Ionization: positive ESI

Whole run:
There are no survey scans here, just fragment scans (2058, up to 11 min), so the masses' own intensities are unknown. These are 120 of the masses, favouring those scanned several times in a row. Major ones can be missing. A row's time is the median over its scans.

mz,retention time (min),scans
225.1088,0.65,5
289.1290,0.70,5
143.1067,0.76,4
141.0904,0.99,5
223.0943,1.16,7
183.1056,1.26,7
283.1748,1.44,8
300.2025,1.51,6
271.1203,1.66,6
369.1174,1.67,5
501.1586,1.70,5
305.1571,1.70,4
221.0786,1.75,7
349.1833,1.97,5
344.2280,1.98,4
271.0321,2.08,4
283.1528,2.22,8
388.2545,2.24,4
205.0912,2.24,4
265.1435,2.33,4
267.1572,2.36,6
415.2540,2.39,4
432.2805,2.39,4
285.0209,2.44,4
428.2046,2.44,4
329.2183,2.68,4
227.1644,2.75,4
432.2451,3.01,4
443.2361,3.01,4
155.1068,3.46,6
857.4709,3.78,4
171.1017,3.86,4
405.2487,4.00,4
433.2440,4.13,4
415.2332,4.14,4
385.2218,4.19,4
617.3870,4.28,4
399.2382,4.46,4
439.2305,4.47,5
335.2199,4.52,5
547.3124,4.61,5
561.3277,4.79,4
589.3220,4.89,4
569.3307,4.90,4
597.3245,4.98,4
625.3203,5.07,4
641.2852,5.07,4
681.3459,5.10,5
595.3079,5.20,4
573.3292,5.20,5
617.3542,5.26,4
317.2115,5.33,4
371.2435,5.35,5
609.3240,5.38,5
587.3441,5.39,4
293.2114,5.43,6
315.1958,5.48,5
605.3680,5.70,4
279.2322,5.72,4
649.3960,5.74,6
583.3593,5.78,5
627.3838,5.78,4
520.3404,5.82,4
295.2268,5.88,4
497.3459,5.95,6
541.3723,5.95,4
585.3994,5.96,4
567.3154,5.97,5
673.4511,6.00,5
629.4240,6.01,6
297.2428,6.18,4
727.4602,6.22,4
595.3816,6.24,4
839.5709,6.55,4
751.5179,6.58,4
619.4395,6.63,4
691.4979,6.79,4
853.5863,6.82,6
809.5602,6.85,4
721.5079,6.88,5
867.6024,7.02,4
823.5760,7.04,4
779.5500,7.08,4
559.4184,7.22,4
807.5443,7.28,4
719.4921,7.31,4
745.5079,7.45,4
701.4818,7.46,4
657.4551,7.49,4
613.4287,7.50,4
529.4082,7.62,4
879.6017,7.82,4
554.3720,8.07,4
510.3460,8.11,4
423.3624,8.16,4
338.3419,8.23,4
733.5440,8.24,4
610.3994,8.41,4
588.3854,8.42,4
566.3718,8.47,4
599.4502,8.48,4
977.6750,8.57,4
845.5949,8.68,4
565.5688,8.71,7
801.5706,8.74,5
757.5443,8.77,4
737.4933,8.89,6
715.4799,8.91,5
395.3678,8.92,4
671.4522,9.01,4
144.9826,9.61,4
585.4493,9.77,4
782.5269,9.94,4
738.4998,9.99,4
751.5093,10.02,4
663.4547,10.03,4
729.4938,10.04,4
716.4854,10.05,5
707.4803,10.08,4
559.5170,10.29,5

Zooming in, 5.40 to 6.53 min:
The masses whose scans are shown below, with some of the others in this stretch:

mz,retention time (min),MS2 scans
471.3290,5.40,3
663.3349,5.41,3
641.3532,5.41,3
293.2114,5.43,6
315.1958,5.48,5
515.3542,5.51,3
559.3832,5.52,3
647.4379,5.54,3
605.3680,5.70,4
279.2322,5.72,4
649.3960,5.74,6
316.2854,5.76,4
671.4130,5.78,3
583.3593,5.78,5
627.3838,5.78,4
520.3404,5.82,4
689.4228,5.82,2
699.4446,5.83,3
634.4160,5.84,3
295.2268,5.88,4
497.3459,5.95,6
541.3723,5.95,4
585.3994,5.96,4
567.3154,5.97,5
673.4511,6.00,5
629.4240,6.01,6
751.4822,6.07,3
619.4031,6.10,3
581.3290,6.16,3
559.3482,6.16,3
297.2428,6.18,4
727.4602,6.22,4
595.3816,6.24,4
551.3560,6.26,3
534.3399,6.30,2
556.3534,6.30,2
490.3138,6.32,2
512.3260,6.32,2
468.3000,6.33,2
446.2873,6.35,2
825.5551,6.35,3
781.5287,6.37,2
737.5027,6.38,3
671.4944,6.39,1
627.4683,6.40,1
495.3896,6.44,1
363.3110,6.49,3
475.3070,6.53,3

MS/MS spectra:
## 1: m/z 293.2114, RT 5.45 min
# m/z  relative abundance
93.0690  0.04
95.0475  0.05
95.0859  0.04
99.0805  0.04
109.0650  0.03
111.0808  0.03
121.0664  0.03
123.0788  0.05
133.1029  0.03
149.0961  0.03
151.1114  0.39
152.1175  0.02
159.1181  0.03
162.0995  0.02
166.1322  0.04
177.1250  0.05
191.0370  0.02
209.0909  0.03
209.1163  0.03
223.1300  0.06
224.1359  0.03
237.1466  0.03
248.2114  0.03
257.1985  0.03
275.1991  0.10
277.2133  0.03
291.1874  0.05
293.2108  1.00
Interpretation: Composition C18H29O3+; not identified further.
Peak assignments: 293.2108 C18H29O3+ precursor; 275.1991 C18H27O2+; 209.1163 C12H17O3+; 151.1114 C10H15O+; 149.0961 C10H13O+; 111.0808 C7H11O+; 109.0650 C7H9O+; 99.0805 C6H11O+; 95.0859 C7H11+; 93.0690 C7H9+

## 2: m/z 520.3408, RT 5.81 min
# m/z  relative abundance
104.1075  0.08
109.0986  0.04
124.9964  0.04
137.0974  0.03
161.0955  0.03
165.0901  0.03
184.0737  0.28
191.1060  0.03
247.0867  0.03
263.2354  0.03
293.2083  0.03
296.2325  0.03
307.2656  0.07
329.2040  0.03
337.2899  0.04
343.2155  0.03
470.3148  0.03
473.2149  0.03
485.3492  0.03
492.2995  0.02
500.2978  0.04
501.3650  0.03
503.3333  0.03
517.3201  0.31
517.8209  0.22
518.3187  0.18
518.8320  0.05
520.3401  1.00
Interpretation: Fragments are those of a lysophosphatidylcholine. Mass fits LPC 18:2, C26H50NO7P, as [M+H]+.
Peak assignments: 520.3401 C26H51NO7P+ precursor; 337.2899 C25H37+; 263.2354 C18H31O+; 191.1060 C12H15O2+; 184.0737 C5H15NO4P+; 165.0901 C10H13O2+; 161.0955 C11H13O+; 104.1075 C5H14NO+

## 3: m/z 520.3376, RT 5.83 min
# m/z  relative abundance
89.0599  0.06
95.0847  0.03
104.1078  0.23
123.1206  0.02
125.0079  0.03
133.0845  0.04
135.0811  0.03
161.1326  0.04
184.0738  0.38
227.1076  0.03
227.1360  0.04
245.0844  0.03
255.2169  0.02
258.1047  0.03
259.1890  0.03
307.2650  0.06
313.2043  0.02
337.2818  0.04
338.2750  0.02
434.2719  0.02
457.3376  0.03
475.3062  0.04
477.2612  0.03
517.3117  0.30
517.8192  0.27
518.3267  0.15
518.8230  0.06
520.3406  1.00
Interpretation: [M+H]+ of LPC 18:2, C26H50NO7P (rule-based lipid annotation). Double-bond position and branching are not determined.
Peak assignments: 520.3406 C26H51NO7P+ precursor; 259.1890 C14H27O4+; 184.0738 C5H15NO4P+; 161.1326 C12H17+; 135.0811 C9H11O+; 95.0847 C7H11+

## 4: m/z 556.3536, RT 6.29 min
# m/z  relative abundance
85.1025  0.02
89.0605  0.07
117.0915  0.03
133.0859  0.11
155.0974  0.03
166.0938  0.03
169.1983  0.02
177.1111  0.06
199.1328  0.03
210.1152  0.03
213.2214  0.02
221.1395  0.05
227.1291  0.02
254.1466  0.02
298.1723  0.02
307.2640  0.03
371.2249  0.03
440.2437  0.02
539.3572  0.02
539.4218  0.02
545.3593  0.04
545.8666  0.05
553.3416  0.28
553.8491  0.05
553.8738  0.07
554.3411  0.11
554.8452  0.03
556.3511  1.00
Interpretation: Fragments with one fitting formula: 133.0859 C6H13O3+, 117.0915 C6H13O2+. Often a marker: 133.0859 (polyethylene glycol unit); isomers are possible. Formula: undetermined. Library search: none.

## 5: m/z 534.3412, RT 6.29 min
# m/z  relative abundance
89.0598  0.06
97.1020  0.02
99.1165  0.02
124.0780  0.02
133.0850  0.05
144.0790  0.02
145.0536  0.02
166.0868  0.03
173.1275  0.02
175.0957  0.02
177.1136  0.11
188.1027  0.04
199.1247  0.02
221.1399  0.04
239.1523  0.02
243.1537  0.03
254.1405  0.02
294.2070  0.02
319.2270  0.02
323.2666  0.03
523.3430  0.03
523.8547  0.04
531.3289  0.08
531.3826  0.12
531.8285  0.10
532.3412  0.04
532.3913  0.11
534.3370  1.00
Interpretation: Fragments with one fitting formula: 99.1165 C7H15+, 89.0598 C4H9O2+. Often a marker: 89.0598 (polyethylene glycol unit); isomers are possible. Formula: undetermined. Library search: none.

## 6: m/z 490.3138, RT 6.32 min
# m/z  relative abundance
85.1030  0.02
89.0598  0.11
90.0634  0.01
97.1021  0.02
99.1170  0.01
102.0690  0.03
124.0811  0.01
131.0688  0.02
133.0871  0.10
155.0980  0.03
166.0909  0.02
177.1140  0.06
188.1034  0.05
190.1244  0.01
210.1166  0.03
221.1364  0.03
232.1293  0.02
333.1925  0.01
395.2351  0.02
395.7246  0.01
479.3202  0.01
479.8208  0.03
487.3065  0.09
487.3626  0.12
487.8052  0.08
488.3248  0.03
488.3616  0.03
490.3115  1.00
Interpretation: Fragments with one fitting formula: 99.1170 C7H15+, 89.0598 C4H9O2+. Often a marker: 89.0598 (polyethylene glycol unit); isomers are possible. Formula: undetermined. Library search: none.

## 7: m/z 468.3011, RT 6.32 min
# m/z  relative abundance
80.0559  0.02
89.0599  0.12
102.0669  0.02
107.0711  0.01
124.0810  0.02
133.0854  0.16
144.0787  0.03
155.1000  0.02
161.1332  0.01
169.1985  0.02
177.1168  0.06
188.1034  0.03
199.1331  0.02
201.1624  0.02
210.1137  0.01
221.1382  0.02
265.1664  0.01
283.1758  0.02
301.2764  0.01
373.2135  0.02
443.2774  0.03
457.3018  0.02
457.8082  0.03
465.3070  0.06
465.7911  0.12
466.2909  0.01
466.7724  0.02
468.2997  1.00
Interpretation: Fragments with one fitting formula: 89.0599 C4H9O2+. Often a marker: 89.0599 (polyethylene glycol unit); isomers are possible. Formula: undetermined. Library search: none.

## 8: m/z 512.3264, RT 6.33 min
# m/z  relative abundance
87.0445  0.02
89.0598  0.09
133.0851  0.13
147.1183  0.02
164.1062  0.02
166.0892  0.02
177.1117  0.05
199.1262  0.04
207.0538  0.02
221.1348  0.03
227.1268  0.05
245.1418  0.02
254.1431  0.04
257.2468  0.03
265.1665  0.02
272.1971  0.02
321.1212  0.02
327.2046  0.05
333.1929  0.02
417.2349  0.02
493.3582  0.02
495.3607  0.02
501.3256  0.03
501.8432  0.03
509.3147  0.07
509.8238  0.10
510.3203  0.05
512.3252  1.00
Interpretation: Fragments with one fitting formula: 89.0598 C4H9O2+, 87.0445 C4H7O2+. Often a marker: 89.0598 (polyethylene glycol unit); isomers are possible. Formula: undetermined. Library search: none.

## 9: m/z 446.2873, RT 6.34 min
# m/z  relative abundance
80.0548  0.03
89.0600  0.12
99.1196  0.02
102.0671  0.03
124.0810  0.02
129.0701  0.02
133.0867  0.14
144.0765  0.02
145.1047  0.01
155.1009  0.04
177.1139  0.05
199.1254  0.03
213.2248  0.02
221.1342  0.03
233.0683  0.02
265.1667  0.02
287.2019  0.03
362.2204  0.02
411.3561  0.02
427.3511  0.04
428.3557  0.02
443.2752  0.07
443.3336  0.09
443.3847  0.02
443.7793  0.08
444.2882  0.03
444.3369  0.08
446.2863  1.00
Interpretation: Fragments with one fitting formula: 144.0765 C5H10N3O2+, 129.0701 C10H9+, 89.0600 C4H9O2+. Often a marker: 89.0600 (polyethylene glycol unit); isomers are possible. Formula: undetermined. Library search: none.

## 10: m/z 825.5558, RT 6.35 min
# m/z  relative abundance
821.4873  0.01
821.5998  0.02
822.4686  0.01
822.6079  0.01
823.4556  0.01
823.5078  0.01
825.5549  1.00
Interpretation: Ion formula probably C40H82NaO15+. This ion alone may not settle the call.

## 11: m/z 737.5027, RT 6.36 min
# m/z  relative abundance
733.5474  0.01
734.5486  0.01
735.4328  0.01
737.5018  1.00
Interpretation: Ion formula probably C36H74NaO13+. A better scan would help confirm this.

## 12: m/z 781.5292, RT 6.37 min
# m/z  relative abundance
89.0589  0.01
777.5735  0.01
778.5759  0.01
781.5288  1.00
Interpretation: Ion formula probably C38H78NaO14+. This ion alone may not settle the call.

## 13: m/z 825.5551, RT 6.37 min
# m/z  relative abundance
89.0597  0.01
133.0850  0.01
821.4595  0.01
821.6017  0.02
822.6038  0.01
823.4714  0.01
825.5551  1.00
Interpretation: Ion formula probably C40H82NaO15+. This ion alone may not settle the call.

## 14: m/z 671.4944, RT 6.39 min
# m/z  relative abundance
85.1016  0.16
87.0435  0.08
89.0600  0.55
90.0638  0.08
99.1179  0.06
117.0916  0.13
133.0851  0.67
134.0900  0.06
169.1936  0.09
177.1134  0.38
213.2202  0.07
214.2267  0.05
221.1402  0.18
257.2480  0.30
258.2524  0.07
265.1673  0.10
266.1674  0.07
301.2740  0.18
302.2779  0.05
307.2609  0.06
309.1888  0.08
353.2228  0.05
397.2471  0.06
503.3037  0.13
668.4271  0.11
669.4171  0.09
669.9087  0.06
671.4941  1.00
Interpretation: Ion C34H71O12+, likely [M+H]+ of C34H70O12; structure open. Likely class: Organooxygen compounds.
Peak assignments: 671.4941 C34H71O12+ precursor; 503.3037 C22H47O12+; 309.1888 C14H29O7+; 301.2740 C18H37O3+; 257.2480 C16H33O2+; 213.2202 C14H29O+; 133.0851 C6H13O3+; 117.0916 C6H13O2+; 89.0600 C4H9O2+; 87.0435 C4H7O2+; 85.1016 C6H13+
Structure candidates for C34H70O12 [M+H]+, most likely first: CCCCCCCCCCCCOCCOCCOCCOCCOCCOCCOCCOCCOCCOCCOCCO 45%; other 55%

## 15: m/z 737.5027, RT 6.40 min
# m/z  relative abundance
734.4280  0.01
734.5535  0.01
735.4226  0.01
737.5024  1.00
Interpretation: Ion formula probably C36H74NaO13+. A better scan would help confirm this.

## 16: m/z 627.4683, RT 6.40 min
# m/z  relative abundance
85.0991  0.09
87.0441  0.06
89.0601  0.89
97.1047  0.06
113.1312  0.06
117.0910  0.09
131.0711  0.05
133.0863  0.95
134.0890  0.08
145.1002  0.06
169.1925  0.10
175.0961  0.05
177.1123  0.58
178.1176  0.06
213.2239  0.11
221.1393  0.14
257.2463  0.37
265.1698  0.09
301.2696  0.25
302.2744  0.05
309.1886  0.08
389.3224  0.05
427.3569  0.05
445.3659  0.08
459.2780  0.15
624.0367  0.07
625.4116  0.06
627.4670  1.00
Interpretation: Ion C32H67O11+, likely [M+H]+ of C32H66O11; structure open. Likely class: Organooxygen compounds.
Peak assignments: 627.4670 C32H67O11+ precursor; 459.2780 C20H43O11+; 257.2463 C16H33O2+; 177.1123 C8H17O4+; 175.0961 C8H15O4+; 145.1002 C11H13+; 133.0863 C6H13O3+; 117.0910 C6H13O2+; 89.0601 C4H9O2+; 87.0441 C4H7O2+
Structure candidates for C32H66O11 [M+H]+, most likely first: CCCCCCCCCCCCOCCOCCOCCOCCOCCOCCOCCOCCOCCOCCO 46%; other 54%

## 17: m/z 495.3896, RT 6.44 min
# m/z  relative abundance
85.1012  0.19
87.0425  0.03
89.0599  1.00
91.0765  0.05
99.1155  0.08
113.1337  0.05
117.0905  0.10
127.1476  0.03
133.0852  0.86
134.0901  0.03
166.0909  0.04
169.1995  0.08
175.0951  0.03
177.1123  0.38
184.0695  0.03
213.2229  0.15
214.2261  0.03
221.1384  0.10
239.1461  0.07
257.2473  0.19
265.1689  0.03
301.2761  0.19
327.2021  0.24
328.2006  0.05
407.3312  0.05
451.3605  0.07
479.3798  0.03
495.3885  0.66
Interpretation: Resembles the [M+H]+ spectrum of Laureth-5 (CCCCCCCCCCCCOCCOCCOCCOCCOCCO, m/z 407.3367); the precursor differs by +C4H8O2. 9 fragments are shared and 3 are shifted. Likely C26H54O8, observed as [M+H]+. Treat the relationship as a lead only.
Peak assignments: 495.3885 C26H55O8+ precursor; 327.2021 C14H31O8+; 257.2473 C16H33O2+; 221.1384 C10H21O5+; 177.1123 C8H17O4+; 133.0852 C6H13O3+; 127.1476 C9H19+; 117.0905 C6H13O2+; 89.0599 C4H9O2+; 85.1012 C6H13+

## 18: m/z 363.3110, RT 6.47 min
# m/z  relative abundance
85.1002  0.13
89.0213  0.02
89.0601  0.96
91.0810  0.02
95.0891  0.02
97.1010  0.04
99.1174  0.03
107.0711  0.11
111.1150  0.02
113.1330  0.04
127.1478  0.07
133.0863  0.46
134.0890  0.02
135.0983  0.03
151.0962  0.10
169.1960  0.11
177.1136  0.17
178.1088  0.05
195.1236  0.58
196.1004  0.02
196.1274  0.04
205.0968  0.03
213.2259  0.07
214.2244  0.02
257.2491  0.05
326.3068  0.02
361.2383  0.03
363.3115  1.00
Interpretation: Tentatively 3,6,9,12-Tetraoxatetracosan-1-ol, CCCCCCCCCCCCOCCOCCOCCOCCO or a related isomer (C20H42O5, [M+H]+). A better scan would help confirm this.
Peak assignments: 363.3115 C20H43O5+ precursor; 151.0962 C6H15O4+; 127.1478 C9H19+; 113.1330 C8H17+; 107.0711 C4H11O3+; 85.1002 C6H13+
Structure candidates for C20H42O5 [M+H]+, most likely first: 3,6,9,12-Tetraoxatetracosan-1-ol, CCCCCCCCCCCCOCCOCCOCCOCCO 34%; 2-[2-[2-[2-(2-methylundecoxy)ethoxy]ethoxy]ethoxy]ethanol, CCCCCCCCCC(C)COCCOCCOCCOCCO 3%; other 63%

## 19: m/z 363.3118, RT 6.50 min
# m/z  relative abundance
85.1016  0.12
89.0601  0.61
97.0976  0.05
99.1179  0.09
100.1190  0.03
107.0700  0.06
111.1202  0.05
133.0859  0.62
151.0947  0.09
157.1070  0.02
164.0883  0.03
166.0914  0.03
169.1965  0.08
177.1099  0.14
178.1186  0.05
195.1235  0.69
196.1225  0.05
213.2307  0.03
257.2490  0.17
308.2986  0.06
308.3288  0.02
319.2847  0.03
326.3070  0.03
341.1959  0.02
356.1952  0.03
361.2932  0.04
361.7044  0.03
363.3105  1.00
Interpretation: Composition C20H43O5+; not identified further. A better scan would help confirm this.
Peak assignments: 363.3105 C20H43O5+ precursor; 319.2847 C18H39O4+; 107.0700 C4H11O3+; 85.1016 C6H13+

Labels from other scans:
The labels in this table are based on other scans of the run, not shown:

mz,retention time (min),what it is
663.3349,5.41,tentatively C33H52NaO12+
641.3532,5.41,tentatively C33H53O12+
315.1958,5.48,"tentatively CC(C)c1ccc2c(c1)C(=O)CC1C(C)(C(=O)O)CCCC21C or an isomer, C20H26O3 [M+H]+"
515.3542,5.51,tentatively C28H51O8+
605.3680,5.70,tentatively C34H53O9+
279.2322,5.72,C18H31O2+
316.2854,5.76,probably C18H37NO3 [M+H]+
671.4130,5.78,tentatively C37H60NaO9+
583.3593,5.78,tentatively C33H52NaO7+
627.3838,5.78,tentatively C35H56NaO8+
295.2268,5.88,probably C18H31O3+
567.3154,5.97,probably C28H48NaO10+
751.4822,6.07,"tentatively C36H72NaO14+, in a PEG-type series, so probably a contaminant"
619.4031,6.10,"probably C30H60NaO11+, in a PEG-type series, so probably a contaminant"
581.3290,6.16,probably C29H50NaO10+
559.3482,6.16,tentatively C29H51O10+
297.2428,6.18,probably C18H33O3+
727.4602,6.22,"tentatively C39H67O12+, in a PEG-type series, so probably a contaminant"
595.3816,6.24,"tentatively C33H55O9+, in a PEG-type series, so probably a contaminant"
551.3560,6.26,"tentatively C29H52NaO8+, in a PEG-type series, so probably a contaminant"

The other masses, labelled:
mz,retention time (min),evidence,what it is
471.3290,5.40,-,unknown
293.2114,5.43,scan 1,C18H29O3+
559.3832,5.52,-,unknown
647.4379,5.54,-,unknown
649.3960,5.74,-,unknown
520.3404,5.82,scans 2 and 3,"LPC 18:2, C26H50NO7P [M+H]+"
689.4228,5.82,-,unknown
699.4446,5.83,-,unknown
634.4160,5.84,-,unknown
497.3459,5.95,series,"probably an ethoxylated polymer, in a series 44.026 Da apart in neutral mass"
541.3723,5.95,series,"probably an ethoxylated polymer, in a series 44.026 Da apart in neutral mass"
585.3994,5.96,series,"probably an ethoxylated polymer, in a series 44.026 Da apart in neutral mass"
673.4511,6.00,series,"probably an ethoxylated polymer, in a series 44.026 Da apart in neutral mass"
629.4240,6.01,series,"probably an ethoxylated polymer, in a series 44.026 Da apart in neutral mass"
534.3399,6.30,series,"probably an ethoxylated polymer, in a series 44.026 Da apart in neutral mass"
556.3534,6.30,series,"probably an ethoxylated polymer, in a series 44.026 Da apart in neutral mass"
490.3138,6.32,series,"probably an ethoxylated polymer, in a series 44.026 Da apart in neutral mass"
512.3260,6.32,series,"probably an ethoxylated polymer, in a series 44.026 Da apart in neutral mass"
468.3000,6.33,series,"probably an ethoxylated polymer, in a series 44.026 Da apart in neutral mass"
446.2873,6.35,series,"probably an ethoxylated polymer, in a series 44.026 Da apart in neutral mass"
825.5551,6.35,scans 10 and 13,"tentatively C40H82NaO15+, in a PEG-type series, so probably a contaminant"
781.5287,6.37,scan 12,"tentatively C38H78NaO14+, in a PEG-type series, so probably a contaminant"
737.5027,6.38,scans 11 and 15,"tentatively C36H74NaO13+, in a PEG-type series, so probably a contaminant"
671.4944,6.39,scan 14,"probably C34H70O12 [M+H]+, in a PEG-type series, so probably a contaminant"
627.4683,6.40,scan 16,"probably C32H66O11 [M+H]+, in a PEG-type series, so probably a contaminant"
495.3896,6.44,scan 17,"probably C26H54O8 [M+H]+, in a PEG-type series, so probably a contaminant"
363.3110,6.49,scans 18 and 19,"tentatively 3,6,9,12-Tetraoxatetracosan-1-ol or an isomer, C20H42O5 [M+H]+, usually a lab contaminant"
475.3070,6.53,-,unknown